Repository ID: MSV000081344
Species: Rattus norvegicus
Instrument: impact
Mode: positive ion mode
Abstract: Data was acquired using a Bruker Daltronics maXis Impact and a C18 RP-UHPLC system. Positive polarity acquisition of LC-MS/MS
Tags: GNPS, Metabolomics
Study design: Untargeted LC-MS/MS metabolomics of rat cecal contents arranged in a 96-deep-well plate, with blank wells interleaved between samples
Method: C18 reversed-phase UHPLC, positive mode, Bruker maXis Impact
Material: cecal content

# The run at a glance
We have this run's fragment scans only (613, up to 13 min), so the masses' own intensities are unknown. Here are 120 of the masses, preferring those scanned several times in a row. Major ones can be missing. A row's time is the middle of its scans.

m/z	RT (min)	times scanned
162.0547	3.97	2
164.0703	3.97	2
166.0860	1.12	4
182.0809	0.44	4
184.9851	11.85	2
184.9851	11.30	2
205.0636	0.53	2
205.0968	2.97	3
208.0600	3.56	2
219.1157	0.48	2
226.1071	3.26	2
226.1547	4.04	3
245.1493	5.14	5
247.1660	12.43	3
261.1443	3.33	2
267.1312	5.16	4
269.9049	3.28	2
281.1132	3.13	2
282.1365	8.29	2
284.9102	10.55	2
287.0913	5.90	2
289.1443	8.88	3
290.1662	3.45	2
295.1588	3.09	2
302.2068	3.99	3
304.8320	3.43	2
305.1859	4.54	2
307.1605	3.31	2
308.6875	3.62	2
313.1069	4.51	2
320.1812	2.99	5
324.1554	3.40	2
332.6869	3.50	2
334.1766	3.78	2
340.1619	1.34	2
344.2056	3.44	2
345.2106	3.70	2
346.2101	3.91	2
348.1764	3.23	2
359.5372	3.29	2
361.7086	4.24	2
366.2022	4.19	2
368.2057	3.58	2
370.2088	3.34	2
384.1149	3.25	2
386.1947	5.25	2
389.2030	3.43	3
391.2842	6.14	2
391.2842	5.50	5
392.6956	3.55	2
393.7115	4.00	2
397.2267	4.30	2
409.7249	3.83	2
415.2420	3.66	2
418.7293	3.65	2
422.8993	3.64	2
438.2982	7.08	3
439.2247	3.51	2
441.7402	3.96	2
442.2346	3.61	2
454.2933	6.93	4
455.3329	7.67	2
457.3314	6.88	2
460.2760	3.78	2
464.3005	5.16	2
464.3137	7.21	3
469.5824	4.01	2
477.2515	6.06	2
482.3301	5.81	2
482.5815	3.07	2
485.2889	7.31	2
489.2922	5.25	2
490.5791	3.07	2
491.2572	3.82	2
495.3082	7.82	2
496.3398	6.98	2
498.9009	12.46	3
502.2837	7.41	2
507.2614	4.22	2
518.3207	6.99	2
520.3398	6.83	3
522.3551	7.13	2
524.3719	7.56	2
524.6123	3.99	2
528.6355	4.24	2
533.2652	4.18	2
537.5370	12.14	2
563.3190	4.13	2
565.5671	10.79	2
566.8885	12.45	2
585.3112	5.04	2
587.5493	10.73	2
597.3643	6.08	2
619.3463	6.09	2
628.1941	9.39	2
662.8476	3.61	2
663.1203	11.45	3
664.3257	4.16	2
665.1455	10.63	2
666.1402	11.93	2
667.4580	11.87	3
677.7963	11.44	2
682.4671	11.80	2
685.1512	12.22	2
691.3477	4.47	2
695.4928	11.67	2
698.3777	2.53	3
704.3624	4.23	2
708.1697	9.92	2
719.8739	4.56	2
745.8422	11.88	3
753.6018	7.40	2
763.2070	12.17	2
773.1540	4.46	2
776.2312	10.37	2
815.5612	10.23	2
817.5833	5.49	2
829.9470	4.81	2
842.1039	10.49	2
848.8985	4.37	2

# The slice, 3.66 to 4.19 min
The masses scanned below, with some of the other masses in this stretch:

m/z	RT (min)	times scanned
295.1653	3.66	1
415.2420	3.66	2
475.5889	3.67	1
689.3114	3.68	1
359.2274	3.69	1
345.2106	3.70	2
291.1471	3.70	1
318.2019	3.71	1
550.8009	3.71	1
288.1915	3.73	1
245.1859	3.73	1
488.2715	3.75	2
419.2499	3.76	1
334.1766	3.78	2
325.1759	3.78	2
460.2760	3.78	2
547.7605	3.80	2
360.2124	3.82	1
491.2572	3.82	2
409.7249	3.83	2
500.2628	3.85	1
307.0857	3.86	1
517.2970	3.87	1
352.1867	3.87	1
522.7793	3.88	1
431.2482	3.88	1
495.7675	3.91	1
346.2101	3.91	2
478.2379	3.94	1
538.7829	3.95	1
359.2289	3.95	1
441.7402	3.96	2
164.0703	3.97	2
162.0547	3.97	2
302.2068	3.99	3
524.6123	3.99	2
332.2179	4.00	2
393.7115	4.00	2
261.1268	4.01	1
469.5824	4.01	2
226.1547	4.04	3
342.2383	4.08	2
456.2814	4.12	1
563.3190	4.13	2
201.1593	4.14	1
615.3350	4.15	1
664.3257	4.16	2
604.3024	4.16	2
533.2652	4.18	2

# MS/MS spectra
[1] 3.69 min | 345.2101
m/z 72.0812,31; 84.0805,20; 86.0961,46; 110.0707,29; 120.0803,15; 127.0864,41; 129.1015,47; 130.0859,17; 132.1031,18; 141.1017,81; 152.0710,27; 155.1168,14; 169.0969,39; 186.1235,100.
Low-mass fragments fit 127.0864 C6H11N2O+, 120.0803 C8H10N+, 110.0707 C5H8N3+, 86.0961 C5H12N+, 84.0805 C5H10N+, 72.0812 C4H10N+. Often a marker: 110.0707 (histidine immonium), 86.0961 (leucine or isoleucine immonium), 84.0805 (lysine or pipecolate immonium); isomers are possible.

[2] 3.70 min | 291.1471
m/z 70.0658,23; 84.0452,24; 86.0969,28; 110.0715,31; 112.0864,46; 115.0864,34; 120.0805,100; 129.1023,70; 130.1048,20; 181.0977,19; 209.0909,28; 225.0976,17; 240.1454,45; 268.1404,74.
Low-mass fragments fit 129.1023 C6H13N2O+, 120.0805 C8H10N+, 115.0864 C5H11N2O+, 112.0864 C5H10N3+, 86.0969 C5H12N+, 70.0658 C4H8N+. Often a marker: 120.0805 (phenylalanine immonium), 86.0969 (leucine or isoleucine immonium), 70.0658 (proline immonium); isomers are possible.

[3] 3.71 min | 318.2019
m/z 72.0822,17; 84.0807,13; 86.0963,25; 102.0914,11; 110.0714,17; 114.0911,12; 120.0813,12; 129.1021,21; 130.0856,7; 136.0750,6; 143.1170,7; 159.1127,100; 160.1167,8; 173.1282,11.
Ion C14H28N3O5+, likely [M+H]+ of C14H27N3O5; structure open. Class: Carboxylic acids and derivatives. This scan alone may not settle the call.
Peak formulas, by exact mass:
173.1282: C8H17N2O2+
159.1127: C7H15N2O2+
143.1170: C7H15N2O+
136.0750: C8H10NO+
130.0856: C6H12NO2+
129.1021: C6H13N2O+
120.0813: C8H10N+
114.0911: C6H12NO+
110.0714: C5H8N3+
102.0914: C5H12NO+
86.0963: C5H12N+
84.0807: C5H10N+
Chance of each structure for C14H27N3O5 [M+H]+:
Ser-Val-Leu, CC(C)CC(NC(=O)C(NC(=O)C(N)CO)C(C)C)C(=O)O 11%
Ser-Val-Ile, CCC(C)C(NC(=O)C(NC(=O)C(N)CO)C(C)C)C(=O)O 6%
not listed 83%

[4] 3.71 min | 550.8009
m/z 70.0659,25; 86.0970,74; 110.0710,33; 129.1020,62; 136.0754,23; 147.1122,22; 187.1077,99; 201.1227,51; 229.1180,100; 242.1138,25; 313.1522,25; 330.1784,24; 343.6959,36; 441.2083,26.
Low-mass fragments fit 147.1122 C6H15N2O2+, 110.0710 C5H8N3+, 86.0970 C5H12N+, 70.0659 C4H8N+. Often a marker: 110.0710 (histidine immonium), 86.0970 (leucine or isoleucine immonium), 70.0659 (proline immonium); isomers are possible.

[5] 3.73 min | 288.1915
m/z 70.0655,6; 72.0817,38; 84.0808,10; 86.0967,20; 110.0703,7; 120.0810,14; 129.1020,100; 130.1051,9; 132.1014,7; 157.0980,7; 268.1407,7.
Ion C13H26N3O4+, likely [M+H]+ of C13H25N3O4; structure open.
Peak formulas, by exact mass:
132.1014: C6H14NO2+
129.1020: C6H13N2O+
120.0810: C8H10N+
110.0703: C5H8N3+
86.0967: C5H12N+
84.0808: C5H10N+
70.0655: C4H8N+
Chance of each structure for C13H25N3O4 [M+H]+:
Gly-Val-Ile, CCC(C)C(NC(=O)C(NC(=O)CN)C(C)C)C(=O)O 9%
Gly-Val-Leu, CC(C)CC(NC(=O)C(NC(=O)CN)C(C)C)C(=O)O 7%
not listed 84%

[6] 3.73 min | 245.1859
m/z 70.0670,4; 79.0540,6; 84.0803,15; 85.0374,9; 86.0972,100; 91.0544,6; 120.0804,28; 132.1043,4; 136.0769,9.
Ion C12H25N2O3+, likely [M+H]+ of C12H24N2O3; structure open. Class: Carboxylic acids and derivatives. This scan alone may not settle the call.
Peak formulas, by exact mass:
120.0804: C8H10N+
91.0544: C7H7+
86.0972: C5H12N+
84.0803: C5H10N+
79.0540: C6H7+

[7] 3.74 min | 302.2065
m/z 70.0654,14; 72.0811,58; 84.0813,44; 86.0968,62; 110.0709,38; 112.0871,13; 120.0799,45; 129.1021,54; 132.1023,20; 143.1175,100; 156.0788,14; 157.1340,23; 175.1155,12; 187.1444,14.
Ion C14H28N3O4+, likely [M+H]+ of C14H27N3O4; structure open.
Peak formulas, by exact mass:
187.1444: C9H19N2O2+
157.1340: C8H17N2O+
143.1175: C7H15N2O+
132.1023: C6H14NO2+
129.1021: C6H13N2O+
120.0799: C8H10N+
112.0871: C5H10N3+
110.0709: C5H8N3+
86.0968: C5H12N+
84.0813: C5H10N+
72.0811: C4H10N+
70.0654: C4H8N+
Chance of each structure for C14H27N3O4 [M+H]+:
Ala-Val-Leu, CC(C)CC(NC(=O)C(NC(=O)C(C)N)C(C)C)C(=O)O 19%
Ala-Val-Ile, CCC(C)C(NC(=O)C(NC(=O)C(C)N)C(C)C)C(=O)O 11%
not listed 70%

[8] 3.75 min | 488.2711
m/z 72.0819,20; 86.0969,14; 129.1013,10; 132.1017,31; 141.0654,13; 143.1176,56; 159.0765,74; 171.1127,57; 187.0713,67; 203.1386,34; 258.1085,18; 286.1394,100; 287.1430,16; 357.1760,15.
Ion C21H38N5O8+, likely [M+H]+ of C21H37N5O8; structure open.
Peak formulas, by exact mass:
357.1760: C15H25N4O6+
286.1394: C12H20N3O5+
258.1085: C10H16N3O5+
203.1386: C9H19N2O3+
187.0713: C7H11N2O4+
171.1127: C8H15N2O2+
159.0765: C6H11N2O3+
143.1176: C7H15N2O+
141.0654: C6H9N2O2+
132.1017: C6H14NO2+
129.1013: C6H13N2O+
86.0969: C5H12N+
Chance of each structure for C21H37N5O8 [M+H]+:
CC(C)CC(NC(=O)C(C)NC(=O)C(CC(=O)O)NC(=O)C(C)NC(=O)C(N)C(C)C)C(=O)O (in silico) 8%
CCC(C)C(NC(=O)C(C)NC(=O)C(CC(=O)O)NC(=O)C(C)NC(=O)C(N)C(C)C)C(=O)O (in silico) 3%
not listed 89%

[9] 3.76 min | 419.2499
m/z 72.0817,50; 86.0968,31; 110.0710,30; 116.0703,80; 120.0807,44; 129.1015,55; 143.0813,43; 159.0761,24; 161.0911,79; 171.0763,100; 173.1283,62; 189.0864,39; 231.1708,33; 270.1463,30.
[M+H]+ of C18H34N4O7; a weak lead is CC(C)CC(NC(=O)C(NC(=O)C(NC(=O)C(N)CO)C(C)O)C(C)C)C(=O)O or something close to it.
Peak formulas, by exact mass:
231.1708: C11H23N2O3+
189.0864: C7H13N2O4+
173.1283: C8H17N2O2+
171.0763: C7H11N2O3+
161.0911: C6H13N2O3+
159.0761: C6H11N2O3+
143.0813: C6H11N2O2+
129.1015: C6H13N2O+
120.0807: C8H10N+
116.0703: C5H10NO2+
110.0710: C5H8N3+
86.0968: C5H12N+
Chance of each structure for C18H34N4O7 [M+H]+:
CC(C)CC(NC(=O)C(NC(=O)C(NC(=O)C(N)CO)C(C)O)C(C)C)C(=O)O 22%
CCC(C)C(NC(=O)C(NC(=O)C(NC(=O)C(N)CO)C(C)O)C(C)C)C(=O)O (in silico) 4%
not listed 74%

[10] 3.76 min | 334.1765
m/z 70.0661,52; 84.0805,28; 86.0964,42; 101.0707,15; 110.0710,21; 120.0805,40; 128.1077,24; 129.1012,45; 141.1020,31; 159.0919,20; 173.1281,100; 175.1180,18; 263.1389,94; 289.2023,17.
[M+H]+ of C17H23N3O4; a weak lead is Ala-Pro-Phe, CC(N)C(=O)N1CCCC1C(=O)NC(Cc1ccccc1)C(=O)O or something close to it.
Peak formulas, by exact mass:
263.1389: C14H19N2O3+ loss of C3H5NO
173.1281: C8H17N2O2+
159.0919: C10H11N2+
141.1020: C7H13N2O+
129.1012: C6H13N2O+
128.1077: C7H14NO+
120.0805: C8H10N+
110.0710: C5H8N3+
101.0707: C4H9N2O+
86.0964: C5H12N+
84.0805: C5H10N+
Chance of each structure for C17H23N3O4 [M+H]+:
Ala-Pro-Phe, CC(N)C(=O)N1CCCC1C(=O)NC(Cc1ccccc1)C(=O)O 35%
Ala-Phe-Pro, CC(N)C(=O)NC(Cc1ccccc1)C(=O)N1CCCC1C(=O)O 4%
not listed 61%

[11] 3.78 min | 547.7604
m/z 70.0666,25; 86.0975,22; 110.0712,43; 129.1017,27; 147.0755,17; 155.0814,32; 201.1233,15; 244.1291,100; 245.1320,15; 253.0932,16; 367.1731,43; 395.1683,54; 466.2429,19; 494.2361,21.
Low-mass fragments fit 155.0814 C7H11N2O2+, 147.0755 C5H11N2O3+.

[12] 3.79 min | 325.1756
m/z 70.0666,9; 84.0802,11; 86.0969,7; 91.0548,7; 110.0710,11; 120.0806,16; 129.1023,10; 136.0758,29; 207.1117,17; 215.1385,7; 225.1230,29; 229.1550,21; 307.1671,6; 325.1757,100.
Ion C16H25N2O5+, likely [M+H]+ of C16H24N2O5; structure open. This scan alone may not settle the call.
Peak formulas, by exact mass:
325.1757: precursor
229.1550: C11H21N2O3+ loss of C5H4O2
225.1230: C11H17N2O3+
215.1385: C10H19N2O3+
207.1117: C11H15N2O2+
136.0758: C8H10NO+
129.1023: C6H13N2O+
120.0806: C8H10N+
91.0548: C7H7+
86.0969: C5H12N+
84.0802: C5H10N+

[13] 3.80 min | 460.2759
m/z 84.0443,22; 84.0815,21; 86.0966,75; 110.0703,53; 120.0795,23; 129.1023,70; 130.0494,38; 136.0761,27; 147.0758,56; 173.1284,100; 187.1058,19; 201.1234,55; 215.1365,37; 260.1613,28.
Ion C20H38N5O7+, likely [M+H]+ of C20H37N5O7; structure open.
Peak formulas, by exact mass:
201.1234: C9H17N2O3+
173.1284: C8H17N2O2+
147.0758: C5H11N2O3+
136.0761: C8H10NO+
130.0494: C5H8NO3+
129.1023: C6H13N2O+
110.0703: C5H8N3+
86.0966: C5H12N+
84.0815: C5H10N+
84.0443: C4H6NO+

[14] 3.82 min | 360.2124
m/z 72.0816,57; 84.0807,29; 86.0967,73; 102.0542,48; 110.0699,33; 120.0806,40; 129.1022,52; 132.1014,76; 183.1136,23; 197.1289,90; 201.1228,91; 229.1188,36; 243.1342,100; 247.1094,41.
Ion C16H30N3O6+, likely [M+H]+ of C16H29N3O6; structure open.
Peak formulas, by exact mass:
243.1342: C11H19N2O4+
229.1188: C10H17N2O4+
201.1228: C9H17N2O3+
197.1289: C10H17N2O2+
132.1014: C6H14NO2+
129.1022: C6H13N2O+
120.0806: C8H10N+
102.0542: C4H8NO2+
86.0967: C5H12N+
84.0807: C5H10N+
72.0816: C4H10N+
Chance of each structure for C16H29N3O6 [M+H]+:
Val-Glu-Leu, CC(C)CC(NC(=O)C(CCC(=O)O)NC(=O)C(N)C(C)C)C(=O)O 11%
Glu-Leu-Val, CC(C)CC(NC(=O)C(N)CCC(=O)O)C(=O)NC(C(=O)O)C(C)C 6%
Val-Glu-Ile, CCC(C)C(NC(=O)C(CCC(=O)O)NC(=O)C(N)C(C)C)C(=O)O 6%
Glu-Val-Leu, CC(C)CC(NC(=O)C(NC(=O)C(N)CCC(=O)O)C(C)C)C(=O)O 4%
Glu-Ile-Val, CCC(C)C(NC(=O)C(N)CCC(=O)O)C(=O)NC(C(=O)O)C(C)C 3%
not listed 70%

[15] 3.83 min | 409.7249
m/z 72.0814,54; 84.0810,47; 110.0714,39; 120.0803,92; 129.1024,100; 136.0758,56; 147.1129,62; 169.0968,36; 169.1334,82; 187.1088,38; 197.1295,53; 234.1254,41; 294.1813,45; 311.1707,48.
Low-mass fragments fit 169.1334 C9H17N2O+, 136.0758 C8H10NO+, 129.1024 C6H13N2O+, 120.0803 C8H10N+, 84.0810 C5H10N+, 72.0814 C4H10N+. Often a marker: 136.0758 (tyrosine immonium), 120.0803 (phenylalanine immonium), 84.0810 (lysine or pipecolate immonium); isomers are possible.

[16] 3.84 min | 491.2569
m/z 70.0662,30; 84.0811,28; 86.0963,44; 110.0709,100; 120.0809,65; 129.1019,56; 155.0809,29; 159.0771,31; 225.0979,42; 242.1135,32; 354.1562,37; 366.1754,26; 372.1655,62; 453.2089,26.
Low-mass fragments fit 120.0809 C8H10N+, 110.0709 C5H8N3+, 86.0963 C5H12N+, 84.0811 C5H10N+. Often a marker: 120.0809 (phenylalanine immonium), 110.0709 (histidine immonium), 86.0963 (leucine or isoleucine immonium); isomers are possible.

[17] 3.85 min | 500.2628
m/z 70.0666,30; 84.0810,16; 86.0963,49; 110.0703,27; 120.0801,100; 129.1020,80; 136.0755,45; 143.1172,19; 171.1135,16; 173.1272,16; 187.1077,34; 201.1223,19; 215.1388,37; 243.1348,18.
Low-mass fragments fit 136.0755 C8H10NO+, 120.0801 C8H10N+, 110.0703 C5H8N3+, 86.0963 C5H12N+, 84.0810 C5H10N+. Often a marker: 136.0755 (tyrosine immonium), 120.0801 (phenylalanine immonium), 110.0703 (histidine immonium); isomers are possible.

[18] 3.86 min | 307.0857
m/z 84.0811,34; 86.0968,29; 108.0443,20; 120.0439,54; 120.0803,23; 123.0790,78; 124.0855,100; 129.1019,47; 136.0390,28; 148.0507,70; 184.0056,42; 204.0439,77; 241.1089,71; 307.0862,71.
The ion is C13H15N4O3S+. Class: Benzene and substituted derivatives.
Peak formulas, by exact mass:
307.0862: precursor
241.1089: C13H13N4O+ loss of H2O2S
204.0439: C6H10N3O3S+
184.0056: C7H6NO3S+
148.0507: C7H6N3O+
136.0390: C7H6NO2+
123.0790: C6H9N3+•
120.0803: C8H10N+
120.0439: C7H6NO+
108.0443: C6H6NO+
84.0811: C5H10N+

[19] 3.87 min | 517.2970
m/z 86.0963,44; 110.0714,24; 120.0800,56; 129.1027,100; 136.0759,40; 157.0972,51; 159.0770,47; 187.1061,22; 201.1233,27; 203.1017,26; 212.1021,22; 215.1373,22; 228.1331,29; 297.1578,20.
Ion formula probably C22H41N6O8+.
Peak formulas, by exact mass:
297.1578: C15H23NO5+•
228.1331: C10H18N3O3+
212.1021: C9H14N3O3+
203.1017: C8H15N2O4+
201.1233: C9H17N2O3+
159.0770: C6H11N2O3+
157.0972: C7H13N2O2+
136.0759: C8H10NO+
129.1027: C6H13N2O+
120.0800: C8H10N+
110.0714: C5H8N3+
86.0963: C5H12N+

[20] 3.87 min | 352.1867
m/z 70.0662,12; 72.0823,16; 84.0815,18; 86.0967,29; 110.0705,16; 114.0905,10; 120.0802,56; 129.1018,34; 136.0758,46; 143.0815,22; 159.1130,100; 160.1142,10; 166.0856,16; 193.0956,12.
Ion C17H26N3O5+, likely [M+H]+ of C17H25N3O5; structure open.
Peak formulas, by exact mass:
166.0856: C9H12NO2+
159.1130: C7H15N2O2+
143.0815: C6H11N2O2+
136.0758: C8H10NO+
129.1018: C6H13N2O+
120.0802: C8H10N+
114.0905: C6H12NO+
110.0705: C5H8N3+
86.0967: C5H12N+
84.0815: C5H10N+

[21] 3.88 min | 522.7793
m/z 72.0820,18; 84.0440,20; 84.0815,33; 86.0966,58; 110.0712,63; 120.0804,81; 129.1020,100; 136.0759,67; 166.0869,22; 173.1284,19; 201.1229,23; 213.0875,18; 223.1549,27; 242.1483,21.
Low-mass fragments fit 166.0869 C9H12NO2+, 136.0759 C8H10NO+, 120.0804 C8H10N+, 86.0966 C5H12N+, 84.0815 C5H10N+, 84.0440 C4H6NO+. Often a marker: 136.0759 (tyrosine immonium), 120.0804 (phenylalanine immonium), 86.0966 (leucine or isoleucine immonium); isomers are possible.

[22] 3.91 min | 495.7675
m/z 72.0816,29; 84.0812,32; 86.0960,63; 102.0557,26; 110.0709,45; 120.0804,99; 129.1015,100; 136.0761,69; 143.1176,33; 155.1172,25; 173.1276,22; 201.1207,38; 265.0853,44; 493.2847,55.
Low-mass fragments fit 136.0761 C8H10NO+, 120.0804 C8H10N+, 110.0709 C5H8N3+, 86.0960 C5H12N+, 84.0812 C5H10N+. Often a marker: 136.0761 (tyrosine immonium), 120.0804 (phenylalanine immonium), 110.0709 (histidine immonium); isomers are possible.

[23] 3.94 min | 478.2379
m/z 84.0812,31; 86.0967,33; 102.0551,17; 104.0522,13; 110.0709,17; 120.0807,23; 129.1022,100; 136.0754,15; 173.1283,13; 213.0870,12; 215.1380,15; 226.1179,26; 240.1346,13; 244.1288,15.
Low-mass fragments fit 129.1022 C6H13N2O+, 120.0807 C8H10N+, 110.0709 C5H8N3+, 102.0551 C4H8NO2+, 86.0967 C5H12N+, 84.0812 C5H10N+. Often a marker: 120.0807 (phenylalanine immonium), 110.0709 (histidine immonium), 86.0967 (leucine or isoleucine immonium); isomers are possible.

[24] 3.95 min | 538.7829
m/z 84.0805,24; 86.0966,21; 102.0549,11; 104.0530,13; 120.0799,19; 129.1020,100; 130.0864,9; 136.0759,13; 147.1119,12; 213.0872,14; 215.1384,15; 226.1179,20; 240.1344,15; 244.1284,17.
Low-mass fragments fit 147.1119 C6H15N2O2+, 136.0759 C8H10NO+, 130.0864 C6H12NO2+, 120.0799 C8H10N+, 102.0549 C4H8NO2+, 86.0966 C5H12N+, 84.0805 C5H10N+. Often a marker: 120.0799 (phenylalanine immonium), 86.0966 (leucine or isoleucine immonium), 84.0805 (lysine or pipecolate immonium); isomers are possible.

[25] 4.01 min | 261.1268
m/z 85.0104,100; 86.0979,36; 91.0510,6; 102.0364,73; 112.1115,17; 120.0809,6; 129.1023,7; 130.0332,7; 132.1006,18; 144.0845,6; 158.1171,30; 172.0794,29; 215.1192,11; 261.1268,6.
Ion C11H21N2O3S+, likely [M+H]+ of C11H20N2O3S; structure open. Class: Carboxylic acids and derivatives.
Peak formulas, by exact mass:
261.1268: precursor
172.0794: C8H14NOS+ loss of C3H7NO2
158.1171: C8H16NO2+
144.0845: C7H14NS+
129.1023: C6H13N2O+
120.0809: C8H10N+
112.1115: C7H14N+
102.0364: C4H8NS+
91.0510: C2H7N2O2+
85.0104: C4H5S+

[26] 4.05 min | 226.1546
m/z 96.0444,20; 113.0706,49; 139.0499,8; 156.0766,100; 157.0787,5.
Ion C11H20N3O2+, likely [M+H]+ of C11H19N3O2; structure open. Class: Diazines.
Peak formulas, by exact mass:
156.0766: C6H10N3O2+ loss of C5H10
139.0499: C6H7N2O2+ loss of C5H13N
113.0706: C5H9N2O+
96.0444: C5H6NO+
Chance of each structure for C11H19N3O2 [M+H]+:
CCCC(C)C1(CC)C(=N)NC(O)=NC1=O 38%
not listed 62%

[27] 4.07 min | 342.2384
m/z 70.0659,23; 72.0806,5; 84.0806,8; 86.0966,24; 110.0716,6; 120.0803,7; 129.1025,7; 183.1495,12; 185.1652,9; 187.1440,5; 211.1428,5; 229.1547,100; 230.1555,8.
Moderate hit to diprotin A, CCC(C)C(N)C(=O)N1CCCC1C(=O)NC(C(=O)O)C(C)CC; C17H31N3O4 as [M+H]+. The formula is firmer than the structure. Class: Organic acids and derivatives > Carboxylic acids and derivatives.
Peak formulas, by exact mass:
229.1547: C11H21N2O3+
211.1428: C11H19N2O2+
183.1495: C10H19N2O+
129.1025: C6H13N2O+
86.0966: C5H12N+
84.0806: C5H10N+
72.0806: C4H10N+
70.0659: C4H8N+

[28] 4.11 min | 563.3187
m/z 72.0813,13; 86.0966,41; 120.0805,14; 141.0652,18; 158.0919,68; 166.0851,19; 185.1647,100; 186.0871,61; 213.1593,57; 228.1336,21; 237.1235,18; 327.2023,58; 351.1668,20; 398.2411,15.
Ion C27H43N6O7+, likely [M+H]+ of C27H42N6O7; structure open.
Peak formulas, by exact mass:
351.1668: C16H23N4O5+
327.2023: C15H27N4O4+
237.1235: C12H17N2O3+
228.1336: C10H18N3O3+
213.1593: C11H21N2O2+
186.0871: C7H12N3O3+
185.1647: C10H21N2O+
166.0851: C9H12NO2+
158.0919: C6H12N3O2+
141.0652: C6H9N2O2+
120.0805: C8H10N+
86.0966: C5H12N+
72.0813: C4H10N+

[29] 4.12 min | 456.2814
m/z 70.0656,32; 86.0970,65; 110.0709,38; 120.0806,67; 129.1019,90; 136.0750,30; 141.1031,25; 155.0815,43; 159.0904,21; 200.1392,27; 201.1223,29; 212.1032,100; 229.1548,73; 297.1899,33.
Ion formula probably C21H38N5O6+.
Peak formulas, by exact mass:
297.1899: C14H25N4O3+
229.1548: C11H21N2O3+
212.1032: C9H14N3O3+
201.1223: C9H17N2O3+
200.1392: C9H18N3O2+
159.0904: C10H11N2+
155.0815: C7H11N2O2+
136.0750: C8H10NO+
129.1019: C6H13N2O+
120.0806: C8H10N+
110.0709: C5H8N3+
86.0970: C5H12N+
70.0656: C4H8N+

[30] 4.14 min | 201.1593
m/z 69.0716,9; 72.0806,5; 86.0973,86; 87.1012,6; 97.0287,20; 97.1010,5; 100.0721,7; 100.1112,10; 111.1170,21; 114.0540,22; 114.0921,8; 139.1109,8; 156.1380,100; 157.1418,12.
The ion is C10H21N2O2+.
Peak formulas, by exact mass:
156.1380: C9H18NO+ loss of CH3NO
139.1109: C9H15O+ loss of CH6N2O
114.0921: C6H12NO+ loss of C4H9NO
114.0540: C5H8NO2+ loss of C5H13N
111.1170: C8H15+ loss of C2H6N2O2
100.1112: C6H14N+
97.1010: C7H13+
97.0287: C5H5O2+
72.0806: C4H10N+

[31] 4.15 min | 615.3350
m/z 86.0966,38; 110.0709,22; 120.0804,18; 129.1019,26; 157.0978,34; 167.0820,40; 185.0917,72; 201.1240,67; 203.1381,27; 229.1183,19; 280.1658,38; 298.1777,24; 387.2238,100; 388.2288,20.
Ion C27H47N6O10+, likely [M+H]+ of C27H46N6O10; structure open. Class: Polypeptides.
Peak formulas, by exact mass:
280.1658: C14H22N3O3+
203.1381: C9H19N2O3+
201.1240: C9H17N2O3+
185.0917: C8H13N2O3+
167.0820: C8H11N2O2+
157.0978: C7H13N2O2+
129.1019: C6H13N2O+
120.0804: C8H10N+
110.0709: C5H8N3+
86.0966: C5H12N+

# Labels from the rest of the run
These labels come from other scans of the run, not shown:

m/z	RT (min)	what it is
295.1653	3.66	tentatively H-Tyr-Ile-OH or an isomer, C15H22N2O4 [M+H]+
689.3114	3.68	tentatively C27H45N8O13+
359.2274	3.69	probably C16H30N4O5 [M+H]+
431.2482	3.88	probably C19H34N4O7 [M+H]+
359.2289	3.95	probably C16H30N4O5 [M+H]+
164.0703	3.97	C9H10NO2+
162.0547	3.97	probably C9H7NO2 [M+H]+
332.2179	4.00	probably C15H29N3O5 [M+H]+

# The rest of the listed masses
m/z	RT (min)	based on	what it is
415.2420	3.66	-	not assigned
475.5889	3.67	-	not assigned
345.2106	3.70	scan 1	not assigned
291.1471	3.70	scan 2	not assigned
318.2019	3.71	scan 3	probably C14H27N3O5 [M+H]+
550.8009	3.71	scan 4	not assigned
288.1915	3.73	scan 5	probably C13H25N3O4 [M+H]+
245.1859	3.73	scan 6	probably C12H24N2O3 [M+H]+
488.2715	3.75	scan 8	probably C21H37N5O8 [M+H]+
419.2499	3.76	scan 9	tentatively CC(C)CC(NC(=O)C(NC(=O)C(NC(=O)C(N)CO)C(C)O)C(C)C)C(=O)O or an isomer, C18H34N4O7 [M+H]+
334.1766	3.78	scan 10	tentatively Ala-Pro-Phe or an isomer, C17H23N3O4 [M+H]+
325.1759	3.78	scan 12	probably C16H24N2O5 [M+H]+
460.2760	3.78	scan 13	probably C20H37N5O7 [M+H]+
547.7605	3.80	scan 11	not assigned
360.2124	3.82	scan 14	probably C16H29N3O6 [M+H]+
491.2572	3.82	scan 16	not assigned
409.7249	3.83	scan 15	not assigned
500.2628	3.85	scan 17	not assigned
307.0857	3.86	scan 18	C13H15N4O3S+
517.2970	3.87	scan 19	tentatively C22H41N6O8+
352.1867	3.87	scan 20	probably C17H25N3O5 [M+H]+
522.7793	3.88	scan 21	not assigned
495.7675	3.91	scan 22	not assigned
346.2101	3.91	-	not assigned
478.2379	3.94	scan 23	not assigned
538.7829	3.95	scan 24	not assigned
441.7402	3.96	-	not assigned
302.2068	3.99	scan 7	probably C14H27N3O4 [M+H]+
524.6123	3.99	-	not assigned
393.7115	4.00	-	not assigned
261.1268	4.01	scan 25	probably C11H20N2O3S [M+H]+
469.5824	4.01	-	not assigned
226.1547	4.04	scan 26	probably C11H19N3O2 [M+H]+
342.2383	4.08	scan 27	tentatively diprotin A or an isomer, C17H31N3O4 [M+H]+
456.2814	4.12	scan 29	tentatively C21H38N5O6+
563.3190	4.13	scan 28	probably C27H42N6O7 [M+H]+
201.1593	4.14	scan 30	C10H21N2O2+
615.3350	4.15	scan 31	probably C27H46N6O10 [M+H]+
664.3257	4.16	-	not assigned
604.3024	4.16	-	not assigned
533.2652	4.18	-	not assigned